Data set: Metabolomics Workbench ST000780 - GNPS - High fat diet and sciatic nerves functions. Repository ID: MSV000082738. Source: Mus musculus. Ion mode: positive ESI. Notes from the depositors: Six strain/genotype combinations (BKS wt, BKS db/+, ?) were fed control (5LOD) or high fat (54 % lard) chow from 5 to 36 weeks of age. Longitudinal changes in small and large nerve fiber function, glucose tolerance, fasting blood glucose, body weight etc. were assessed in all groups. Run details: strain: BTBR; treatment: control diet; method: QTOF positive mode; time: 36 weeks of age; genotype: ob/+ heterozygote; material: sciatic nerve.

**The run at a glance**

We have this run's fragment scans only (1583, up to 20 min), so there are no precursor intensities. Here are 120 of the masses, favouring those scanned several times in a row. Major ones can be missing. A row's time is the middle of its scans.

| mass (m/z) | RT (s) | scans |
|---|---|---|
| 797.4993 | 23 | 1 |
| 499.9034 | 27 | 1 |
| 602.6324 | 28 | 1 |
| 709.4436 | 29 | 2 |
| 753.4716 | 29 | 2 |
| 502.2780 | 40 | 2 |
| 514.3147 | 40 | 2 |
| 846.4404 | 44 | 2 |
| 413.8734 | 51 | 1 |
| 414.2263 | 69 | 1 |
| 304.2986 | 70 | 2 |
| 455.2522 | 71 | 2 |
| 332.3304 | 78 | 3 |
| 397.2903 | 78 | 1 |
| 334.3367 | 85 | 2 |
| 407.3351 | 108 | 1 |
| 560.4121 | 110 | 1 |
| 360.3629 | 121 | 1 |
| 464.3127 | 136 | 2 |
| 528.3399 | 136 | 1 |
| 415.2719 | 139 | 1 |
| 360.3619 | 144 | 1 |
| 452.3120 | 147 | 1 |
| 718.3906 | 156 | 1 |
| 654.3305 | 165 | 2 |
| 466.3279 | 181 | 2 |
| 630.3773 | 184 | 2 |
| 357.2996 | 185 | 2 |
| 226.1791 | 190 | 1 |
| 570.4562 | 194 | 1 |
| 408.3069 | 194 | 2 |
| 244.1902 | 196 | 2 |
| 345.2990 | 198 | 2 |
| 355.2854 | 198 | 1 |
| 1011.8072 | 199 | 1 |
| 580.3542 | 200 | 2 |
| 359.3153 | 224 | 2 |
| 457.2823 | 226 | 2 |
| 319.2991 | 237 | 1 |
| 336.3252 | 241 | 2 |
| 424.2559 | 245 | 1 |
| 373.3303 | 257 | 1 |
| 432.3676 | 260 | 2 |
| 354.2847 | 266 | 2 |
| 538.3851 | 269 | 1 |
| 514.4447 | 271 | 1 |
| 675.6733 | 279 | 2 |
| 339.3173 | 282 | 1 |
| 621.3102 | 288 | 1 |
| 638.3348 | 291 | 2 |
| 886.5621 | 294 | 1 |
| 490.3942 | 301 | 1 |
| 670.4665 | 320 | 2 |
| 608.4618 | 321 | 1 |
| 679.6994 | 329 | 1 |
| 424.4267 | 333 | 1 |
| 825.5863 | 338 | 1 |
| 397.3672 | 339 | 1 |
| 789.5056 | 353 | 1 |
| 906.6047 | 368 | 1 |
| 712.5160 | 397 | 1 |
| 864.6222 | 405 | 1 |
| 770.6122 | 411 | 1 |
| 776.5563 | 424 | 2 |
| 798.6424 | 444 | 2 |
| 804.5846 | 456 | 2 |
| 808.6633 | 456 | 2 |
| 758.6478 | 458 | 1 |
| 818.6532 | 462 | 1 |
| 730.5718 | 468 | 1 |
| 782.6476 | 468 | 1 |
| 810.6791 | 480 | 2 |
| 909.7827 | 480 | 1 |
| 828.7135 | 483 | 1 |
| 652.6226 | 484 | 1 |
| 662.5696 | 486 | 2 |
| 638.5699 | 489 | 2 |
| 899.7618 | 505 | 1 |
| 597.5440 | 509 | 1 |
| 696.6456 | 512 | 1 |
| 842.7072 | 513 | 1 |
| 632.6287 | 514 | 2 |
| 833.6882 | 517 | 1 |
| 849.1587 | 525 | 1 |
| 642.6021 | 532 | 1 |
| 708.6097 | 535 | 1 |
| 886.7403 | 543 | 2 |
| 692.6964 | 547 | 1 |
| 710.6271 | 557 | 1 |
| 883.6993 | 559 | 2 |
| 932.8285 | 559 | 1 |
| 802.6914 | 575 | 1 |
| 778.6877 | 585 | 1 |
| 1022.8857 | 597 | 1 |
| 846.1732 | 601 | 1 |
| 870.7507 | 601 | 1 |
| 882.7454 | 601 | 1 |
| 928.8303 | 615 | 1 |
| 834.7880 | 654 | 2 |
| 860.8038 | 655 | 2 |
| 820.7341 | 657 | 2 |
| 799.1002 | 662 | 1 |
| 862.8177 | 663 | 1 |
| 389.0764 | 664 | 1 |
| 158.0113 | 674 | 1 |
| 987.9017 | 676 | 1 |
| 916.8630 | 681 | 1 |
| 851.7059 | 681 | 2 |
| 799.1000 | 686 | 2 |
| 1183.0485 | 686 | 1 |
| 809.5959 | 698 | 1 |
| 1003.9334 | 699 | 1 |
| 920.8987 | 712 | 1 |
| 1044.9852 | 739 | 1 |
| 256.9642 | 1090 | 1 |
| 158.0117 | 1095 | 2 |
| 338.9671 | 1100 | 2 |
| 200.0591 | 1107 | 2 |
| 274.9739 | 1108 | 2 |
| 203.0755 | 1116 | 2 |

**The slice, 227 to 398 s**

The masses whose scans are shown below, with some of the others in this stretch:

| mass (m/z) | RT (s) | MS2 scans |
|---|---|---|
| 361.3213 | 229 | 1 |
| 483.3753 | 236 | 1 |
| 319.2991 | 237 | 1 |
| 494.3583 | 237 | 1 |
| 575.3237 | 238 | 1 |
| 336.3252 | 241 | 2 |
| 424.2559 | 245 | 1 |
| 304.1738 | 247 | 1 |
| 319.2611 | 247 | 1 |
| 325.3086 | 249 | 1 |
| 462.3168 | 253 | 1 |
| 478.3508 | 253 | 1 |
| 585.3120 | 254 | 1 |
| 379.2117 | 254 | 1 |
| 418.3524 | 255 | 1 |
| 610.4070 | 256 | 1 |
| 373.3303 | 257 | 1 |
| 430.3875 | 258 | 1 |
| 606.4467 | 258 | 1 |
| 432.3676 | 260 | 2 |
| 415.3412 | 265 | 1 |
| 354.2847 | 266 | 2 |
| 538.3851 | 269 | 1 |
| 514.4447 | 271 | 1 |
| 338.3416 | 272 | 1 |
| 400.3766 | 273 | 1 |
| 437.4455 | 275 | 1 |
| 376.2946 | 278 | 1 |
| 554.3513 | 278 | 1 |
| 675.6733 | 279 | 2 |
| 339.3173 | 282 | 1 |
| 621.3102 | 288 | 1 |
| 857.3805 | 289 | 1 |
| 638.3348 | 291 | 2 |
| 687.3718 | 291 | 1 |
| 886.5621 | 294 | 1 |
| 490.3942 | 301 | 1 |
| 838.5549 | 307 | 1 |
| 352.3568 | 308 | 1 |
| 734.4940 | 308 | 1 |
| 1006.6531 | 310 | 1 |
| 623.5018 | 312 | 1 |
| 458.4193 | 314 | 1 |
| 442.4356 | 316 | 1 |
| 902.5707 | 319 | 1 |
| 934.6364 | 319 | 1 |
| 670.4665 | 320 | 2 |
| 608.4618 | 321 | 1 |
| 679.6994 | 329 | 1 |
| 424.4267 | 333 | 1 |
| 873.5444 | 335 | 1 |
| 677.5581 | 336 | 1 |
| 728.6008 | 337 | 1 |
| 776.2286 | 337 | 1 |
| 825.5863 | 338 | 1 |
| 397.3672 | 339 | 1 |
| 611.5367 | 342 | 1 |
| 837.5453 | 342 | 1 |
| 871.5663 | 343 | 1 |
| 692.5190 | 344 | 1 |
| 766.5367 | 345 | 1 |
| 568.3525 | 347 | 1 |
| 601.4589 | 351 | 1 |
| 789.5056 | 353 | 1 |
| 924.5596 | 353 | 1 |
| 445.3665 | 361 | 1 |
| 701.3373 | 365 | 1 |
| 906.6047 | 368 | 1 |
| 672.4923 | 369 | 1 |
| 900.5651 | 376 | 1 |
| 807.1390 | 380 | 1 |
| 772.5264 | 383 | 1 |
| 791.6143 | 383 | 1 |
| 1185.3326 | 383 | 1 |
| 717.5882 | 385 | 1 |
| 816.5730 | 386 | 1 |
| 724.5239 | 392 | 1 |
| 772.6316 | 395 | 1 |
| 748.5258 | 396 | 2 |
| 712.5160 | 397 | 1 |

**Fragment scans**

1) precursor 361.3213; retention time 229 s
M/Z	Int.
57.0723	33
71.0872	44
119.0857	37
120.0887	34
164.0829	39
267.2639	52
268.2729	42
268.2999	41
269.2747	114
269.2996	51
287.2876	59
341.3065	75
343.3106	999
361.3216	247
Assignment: Tentative composition C21H43O4+. The selected precursor is its M+2 isotope peak.

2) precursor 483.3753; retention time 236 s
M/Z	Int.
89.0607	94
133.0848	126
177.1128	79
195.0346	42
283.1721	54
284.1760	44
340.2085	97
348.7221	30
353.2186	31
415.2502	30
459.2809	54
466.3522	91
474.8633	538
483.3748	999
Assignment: Precursor loses NH3 to 466.3522. By mass alone: 89.0607 C4H9O2+. No confident formula. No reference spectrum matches.

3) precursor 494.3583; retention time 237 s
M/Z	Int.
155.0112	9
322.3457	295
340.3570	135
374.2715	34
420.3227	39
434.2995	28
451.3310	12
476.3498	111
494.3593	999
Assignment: Fragment formulas: 476.3498 C25H51NO5P+, 340.3570 C22H46NO+, 322.3457 C22H44N+. [M+H]+ of LPE O-20:1, C25H52NO6P.

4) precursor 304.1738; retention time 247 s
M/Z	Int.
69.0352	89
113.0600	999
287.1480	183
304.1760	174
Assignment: Assigned product ions: 287.1480 C14H23O6+, 113.0600 C6H9O2+. Composition C14H26NO6+; not identified further. Class: Carboxylic acids and derivatives.

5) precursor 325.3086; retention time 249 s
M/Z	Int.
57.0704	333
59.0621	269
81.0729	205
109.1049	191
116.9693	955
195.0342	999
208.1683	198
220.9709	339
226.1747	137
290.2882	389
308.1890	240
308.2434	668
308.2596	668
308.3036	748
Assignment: By mass alone: 57.0704 C4H9+. No confident formula. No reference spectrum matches.

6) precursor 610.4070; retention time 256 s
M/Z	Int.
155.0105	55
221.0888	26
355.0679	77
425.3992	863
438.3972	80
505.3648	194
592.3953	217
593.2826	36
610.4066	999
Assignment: Assigned product ions: 592.3953 C30H59NO8P+, 425.3992 C27H53O3+. Probably LPS 24:0, C30H60NO9P, as [M+H]+.

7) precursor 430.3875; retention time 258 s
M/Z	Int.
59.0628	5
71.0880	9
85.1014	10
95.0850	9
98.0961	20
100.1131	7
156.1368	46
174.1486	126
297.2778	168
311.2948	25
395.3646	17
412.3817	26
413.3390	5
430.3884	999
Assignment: Fragments: 311.2948 C20H39O2+, 297.2778 C19H37O2+, 174.1486 C9H20NO2+, 98.0961 C6H12N+. Ion C25H52NO4+, likely [M+H]+ of C25H51NO4; structure open. Class: Fatty Acyls.
Structure candidates for C25H51NO4 [M+H]+, most likely first:
CCCCCCCCCCCCCCCC(=O)OC(C)CN(CC(C)O)CC(C)O (in silico) (0.17)
other (0.83)

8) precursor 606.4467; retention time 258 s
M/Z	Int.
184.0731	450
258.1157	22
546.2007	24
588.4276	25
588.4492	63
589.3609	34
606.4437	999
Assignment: Candidate ion formulas, none certain: C32H65NO7P+, score 0.15. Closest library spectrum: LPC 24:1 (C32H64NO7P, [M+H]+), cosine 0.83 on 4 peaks; too weak to name it.

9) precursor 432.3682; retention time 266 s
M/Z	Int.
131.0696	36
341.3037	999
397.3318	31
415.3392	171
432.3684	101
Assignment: Assigned product ions: 415.3392 C24H47O5+, 341.3037 C21H41O3+. Ion C24H50NO5+, likely [M+NH4]+ of C24H46O5; structure open.

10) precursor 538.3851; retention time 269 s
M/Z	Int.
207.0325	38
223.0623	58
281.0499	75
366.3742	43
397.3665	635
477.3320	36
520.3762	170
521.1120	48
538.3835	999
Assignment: Peaks explained: 520.3762 C27H55NO6P+, 397.3665 C25H49O3+, 366.3742 C24H48NO+. LPE 22:0, C27H56NO7P, [M+H]+; lysophosphatidylethanolamine by its class-specific fragments. Branching and the place of the chain on the backbone are not determined.

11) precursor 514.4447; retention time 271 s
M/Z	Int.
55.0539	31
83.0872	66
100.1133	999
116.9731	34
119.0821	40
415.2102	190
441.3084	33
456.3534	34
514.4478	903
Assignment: Tentative composition C30H60NO5+. A better scan would help confirm this.

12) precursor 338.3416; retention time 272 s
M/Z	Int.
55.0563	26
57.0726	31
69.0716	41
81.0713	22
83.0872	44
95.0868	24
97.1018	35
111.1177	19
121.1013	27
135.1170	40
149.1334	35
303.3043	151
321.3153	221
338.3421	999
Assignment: Fragment formulas: 321.3153 C22H41O+, 303.3043 C22H39+, 149.1334 C11H17+, 135.1170 C10H15+, 121.1013 C9H13+, 97.1018 C7H13+. Composition C22H44NO+; not identified further. Class: Fatty Acyls.

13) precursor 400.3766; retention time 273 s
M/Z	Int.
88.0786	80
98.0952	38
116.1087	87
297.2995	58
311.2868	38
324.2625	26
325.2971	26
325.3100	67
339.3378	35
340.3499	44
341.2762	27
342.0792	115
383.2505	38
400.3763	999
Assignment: Tentative composition C24H50NO3+.

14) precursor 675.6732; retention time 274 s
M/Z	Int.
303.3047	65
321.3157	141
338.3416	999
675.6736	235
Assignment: Fragments: 338.3416 C22H44NO+, 321.3157 C22H41O+. Composition C44H87N2O2+; not identified further. Class: Fatty Acyls.

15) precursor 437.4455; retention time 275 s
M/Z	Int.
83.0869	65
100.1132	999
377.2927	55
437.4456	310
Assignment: Ion C28H57N2O+, likely [M+H]+ of C28H56N2O; structure open.

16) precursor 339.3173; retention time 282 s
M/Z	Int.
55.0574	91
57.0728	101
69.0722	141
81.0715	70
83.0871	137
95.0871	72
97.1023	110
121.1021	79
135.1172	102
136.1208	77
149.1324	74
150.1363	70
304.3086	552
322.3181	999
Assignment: By mass alone: 135.1172 C10H15+, 121.1021 C9H13+, 97.1023 C7H13+. No confident formula. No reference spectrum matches.

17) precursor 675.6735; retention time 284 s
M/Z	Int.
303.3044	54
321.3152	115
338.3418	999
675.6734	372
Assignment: Assigned product ions: 338.3418 C22H44NO+, 321.3152 C22H41O+, 303.3044 C22H39+. Composition C44H87N2O2+; not identified further. Class: Fatty Acyls.

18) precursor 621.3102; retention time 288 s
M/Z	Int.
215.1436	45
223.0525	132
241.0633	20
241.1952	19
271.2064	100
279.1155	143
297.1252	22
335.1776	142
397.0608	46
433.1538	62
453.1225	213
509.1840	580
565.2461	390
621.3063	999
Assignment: Fragment formulas: 565.2461 C29H43O7P2+, 509.1840 C25H35O7P2+, 453.1225 C21H27O7P2+, 223.0525 C11H12O3P+. Ion C33H51O7P2+, likely [M+H]+ of C33H50O7P2; structure open. Class: Benzene and substituted derivatives.

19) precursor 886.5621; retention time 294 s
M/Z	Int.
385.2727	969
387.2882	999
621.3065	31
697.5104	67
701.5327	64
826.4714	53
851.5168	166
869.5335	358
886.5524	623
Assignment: No confident formula. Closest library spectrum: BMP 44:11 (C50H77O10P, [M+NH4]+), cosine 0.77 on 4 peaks; too weak to name it.

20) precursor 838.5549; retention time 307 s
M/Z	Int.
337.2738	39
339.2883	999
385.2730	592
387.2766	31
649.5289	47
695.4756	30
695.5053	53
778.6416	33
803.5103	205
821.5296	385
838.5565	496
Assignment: Peaks explained: 821.5296 C46H78O10P+, 339.2883 C21H39O3+. Tentative composition C46H81NO10P+.

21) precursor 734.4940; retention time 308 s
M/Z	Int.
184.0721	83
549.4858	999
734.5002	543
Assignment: PS 32:1, C38H72NO10P, [M+H]+; phosphatidylserine by its class-specific fragments. Sum composition; the individual chains are not resolved.

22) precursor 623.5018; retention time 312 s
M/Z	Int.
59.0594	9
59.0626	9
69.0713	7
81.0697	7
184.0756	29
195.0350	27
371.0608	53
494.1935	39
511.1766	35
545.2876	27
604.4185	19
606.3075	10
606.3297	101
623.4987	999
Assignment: By mass alone: 81.0697 C6H9+, 59.0594 C2H7N2+. No confident formula. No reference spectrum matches.

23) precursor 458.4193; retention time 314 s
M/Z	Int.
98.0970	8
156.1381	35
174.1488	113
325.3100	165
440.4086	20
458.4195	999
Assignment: Assigned product ions: 440.4086 C27H54NO3+, 325.3100 C21H41O2+, 174.1488 C9H20NO2+, 156.1381 C9H18NO+. Ion C27H56NO4+, likely [M+H]+ of C27H55NO4; structure open. Class: Fatty Acyls.
Structure candidates for C27H55NO4 [M+H]+, most likely first:
CCCCCCCCCCCCCCCCCC(=O)OC(C)CN(CC(C)O)CC(C)O (in silico) (0.10)
other (0.90)

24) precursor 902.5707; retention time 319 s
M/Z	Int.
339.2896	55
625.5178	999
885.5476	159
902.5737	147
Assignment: Fragments: 885.5476 C47H82O13P+, 339.2896 C21H39O3+. Ion C47H85NO13P+, likely [M+NH4]+ of C47H81O13P; structure open. Class: Glycerophospholipids.

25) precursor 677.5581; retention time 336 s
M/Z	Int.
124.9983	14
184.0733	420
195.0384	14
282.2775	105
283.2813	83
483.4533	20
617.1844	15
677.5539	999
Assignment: Fragments: 282.2775 C18H36NO+, 184.0733 C5H15NO4P+. sphingomyelin; SM 32:0;O2; C37H77N2O6P; [M+H]+.

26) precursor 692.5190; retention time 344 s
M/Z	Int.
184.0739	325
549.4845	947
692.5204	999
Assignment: Fragment formulas: 549.4845 C35H65O4+, 184.0739 C5H15NO4P+. Composition C37H75NO8P+; not identified further. Class: Glycerophospholipids.

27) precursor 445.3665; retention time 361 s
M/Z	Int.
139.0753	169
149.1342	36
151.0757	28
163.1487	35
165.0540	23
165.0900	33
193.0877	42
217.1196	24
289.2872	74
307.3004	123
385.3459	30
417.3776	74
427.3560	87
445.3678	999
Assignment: Assigned product ions: 427.3560 C29H47O2+, 307.3004 C21H39O+, 139.0753 C8H11O2+. Composition C29H49O3+; not identified further.

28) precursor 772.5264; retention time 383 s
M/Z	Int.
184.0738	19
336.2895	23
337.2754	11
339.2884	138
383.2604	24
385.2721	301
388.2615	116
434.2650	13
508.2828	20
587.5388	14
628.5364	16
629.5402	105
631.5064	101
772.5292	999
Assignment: Fragments: 339.2884 C21H39O3+, 336.2895 C21H38NO2+. Composition C45H75NO7P+; not identified further. Class: Glycerophospholipids.

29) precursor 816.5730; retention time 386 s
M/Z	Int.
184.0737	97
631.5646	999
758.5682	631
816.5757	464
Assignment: Assigned product ions: 758.5682 C42H81NO8P+, 631.5646 C41H75O4+, 184.0737 C5H15NO4P+. [M+H]+ of PS 38:2, C44H82NO10P.

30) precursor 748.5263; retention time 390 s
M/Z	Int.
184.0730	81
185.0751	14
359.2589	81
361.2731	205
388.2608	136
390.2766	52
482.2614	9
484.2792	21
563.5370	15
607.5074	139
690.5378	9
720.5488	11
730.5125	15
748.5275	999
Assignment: Peaks explained: 388.2608 C20H39NO4P+, 361.2731 C23H37O3+. Composition C43H75NO7P+; not identified further. Class: Glycerophospholipids.

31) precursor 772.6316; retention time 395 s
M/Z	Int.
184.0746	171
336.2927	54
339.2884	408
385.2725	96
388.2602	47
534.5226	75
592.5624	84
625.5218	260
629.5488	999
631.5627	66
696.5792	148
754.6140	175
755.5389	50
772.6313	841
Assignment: Tentative composition C43H87N3O6P+. Another ion of the same compound would help confirm this.

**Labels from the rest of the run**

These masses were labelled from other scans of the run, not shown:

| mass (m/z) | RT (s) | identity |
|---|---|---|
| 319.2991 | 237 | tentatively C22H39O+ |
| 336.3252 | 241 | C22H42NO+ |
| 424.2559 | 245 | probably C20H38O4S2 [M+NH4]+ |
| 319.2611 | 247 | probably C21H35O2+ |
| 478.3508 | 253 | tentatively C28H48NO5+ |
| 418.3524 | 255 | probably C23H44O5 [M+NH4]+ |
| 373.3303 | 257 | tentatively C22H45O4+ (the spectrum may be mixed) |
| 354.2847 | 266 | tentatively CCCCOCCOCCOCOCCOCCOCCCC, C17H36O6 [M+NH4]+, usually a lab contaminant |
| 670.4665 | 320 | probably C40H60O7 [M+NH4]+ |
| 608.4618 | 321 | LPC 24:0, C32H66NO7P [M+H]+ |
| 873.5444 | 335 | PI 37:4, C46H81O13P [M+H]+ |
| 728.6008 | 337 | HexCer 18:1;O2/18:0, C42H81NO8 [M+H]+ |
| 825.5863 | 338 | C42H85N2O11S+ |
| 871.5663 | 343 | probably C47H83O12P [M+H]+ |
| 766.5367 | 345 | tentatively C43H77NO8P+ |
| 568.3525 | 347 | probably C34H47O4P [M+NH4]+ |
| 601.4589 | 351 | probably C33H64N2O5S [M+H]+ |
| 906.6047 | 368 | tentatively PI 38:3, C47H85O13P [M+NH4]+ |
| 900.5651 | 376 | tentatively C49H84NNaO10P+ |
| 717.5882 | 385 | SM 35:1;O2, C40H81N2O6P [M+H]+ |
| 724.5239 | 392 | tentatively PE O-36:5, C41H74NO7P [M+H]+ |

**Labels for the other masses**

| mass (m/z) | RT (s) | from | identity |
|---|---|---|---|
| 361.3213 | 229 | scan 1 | perhaps an isotope peak of C21H43O4+ |
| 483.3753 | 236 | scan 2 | no label |
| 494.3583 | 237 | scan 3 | LPE O-20:1, C25H52NO6P [M+H]+ |
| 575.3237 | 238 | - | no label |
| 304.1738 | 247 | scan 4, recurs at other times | C14H26NO6+ (perhaps background, or a peak's tail) |
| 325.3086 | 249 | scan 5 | no label |
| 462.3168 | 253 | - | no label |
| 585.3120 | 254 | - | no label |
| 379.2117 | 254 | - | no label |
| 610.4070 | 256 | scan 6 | likely LPS 24:0, C30H60NO9P [M+H]+ |
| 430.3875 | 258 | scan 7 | probably C25H51NO4 [M+H]+ |
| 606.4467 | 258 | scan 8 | no label |
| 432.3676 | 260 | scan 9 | probably C24H46O5 [M+NH4]+ |
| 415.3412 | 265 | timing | probably [M+H]+ of the molecule that gives 432.3676 (C24H46O5) |
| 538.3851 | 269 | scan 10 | LPE 22:0, C27H56NO7P [M+H]+ |
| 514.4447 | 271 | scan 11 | tentatively C30H60NO5+ |
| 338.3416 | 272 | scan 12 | C22H44NO+ |
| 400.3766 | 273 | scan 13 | tentatively C24H50NO3+ |
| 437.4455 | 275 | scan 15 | probably C28H56N2O [M+H]+ |
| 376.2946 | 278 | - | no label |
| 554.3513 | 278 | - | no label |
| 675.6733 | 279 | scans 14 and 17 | C44H87N2O2+ |
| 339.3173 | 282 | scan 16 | no label |
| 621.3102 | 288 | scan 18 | probably C33H50O7P2 [M+H]+ |
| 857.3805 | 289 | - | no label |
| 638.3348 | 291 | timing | probably [M+NH4]+ of the molecule that gives 621.3102 (C33H50O7P2) |
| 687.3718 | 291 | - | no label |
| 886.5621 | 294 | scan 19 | no label |
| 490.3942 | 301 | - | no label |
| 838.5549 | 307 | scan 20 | tentatively C46H81NO10P+ |
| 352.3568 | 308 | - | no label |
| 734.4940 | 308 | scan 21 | PS 32:1, C38H72NO10P [M+H]+ |
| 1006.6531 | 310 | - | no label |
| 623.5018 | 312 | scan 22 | no label |
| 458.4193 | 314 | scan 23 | probably C27H55NO4 [M+H]+ |
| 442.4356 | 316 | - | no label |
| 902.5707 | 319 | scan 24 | probably C47H81O13P [M+NH4]+ |
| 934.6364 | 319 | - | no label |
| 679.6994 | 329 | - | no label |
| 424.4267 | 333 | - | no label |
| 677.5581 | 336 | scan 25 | SM 32:0;O2, C37H77N2O6P [M+H]+ |
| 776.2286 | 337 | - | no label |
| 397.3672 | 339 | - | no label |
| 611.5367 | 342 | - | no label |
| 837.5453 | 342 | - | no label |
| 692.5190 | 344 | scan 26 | C37H75NO8P+ |
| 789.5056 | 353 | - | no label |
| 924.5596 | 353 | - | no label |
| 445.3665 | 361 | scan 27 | C29H49O3+ |
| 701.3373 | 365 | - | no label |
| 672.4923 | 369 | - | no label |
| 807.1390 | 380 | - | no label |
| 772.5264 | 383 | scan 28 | C45H75NO7P+ |
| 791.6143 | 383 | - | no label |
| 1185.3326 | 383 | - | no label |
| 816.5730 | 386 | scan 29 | PS 38:2, C44H82NO10P [M+H]+ |
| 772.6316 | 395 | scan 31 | tentatively C43H87N3O6P+ |
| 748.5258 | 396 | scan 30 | C43H75NO7P+ |
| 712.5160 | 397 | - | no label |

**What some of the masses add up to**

- At 260 s, 2 masses probably come from one molecule, C24H46O5: 432.3676 [M+NH4]+ and 415.3412 [M+H]+.
- At 288 s, 2 masses probably come from one molecule, C33H50O7P2: 621.3102 [M+H]+ and 638.3348 [M+NH4]+.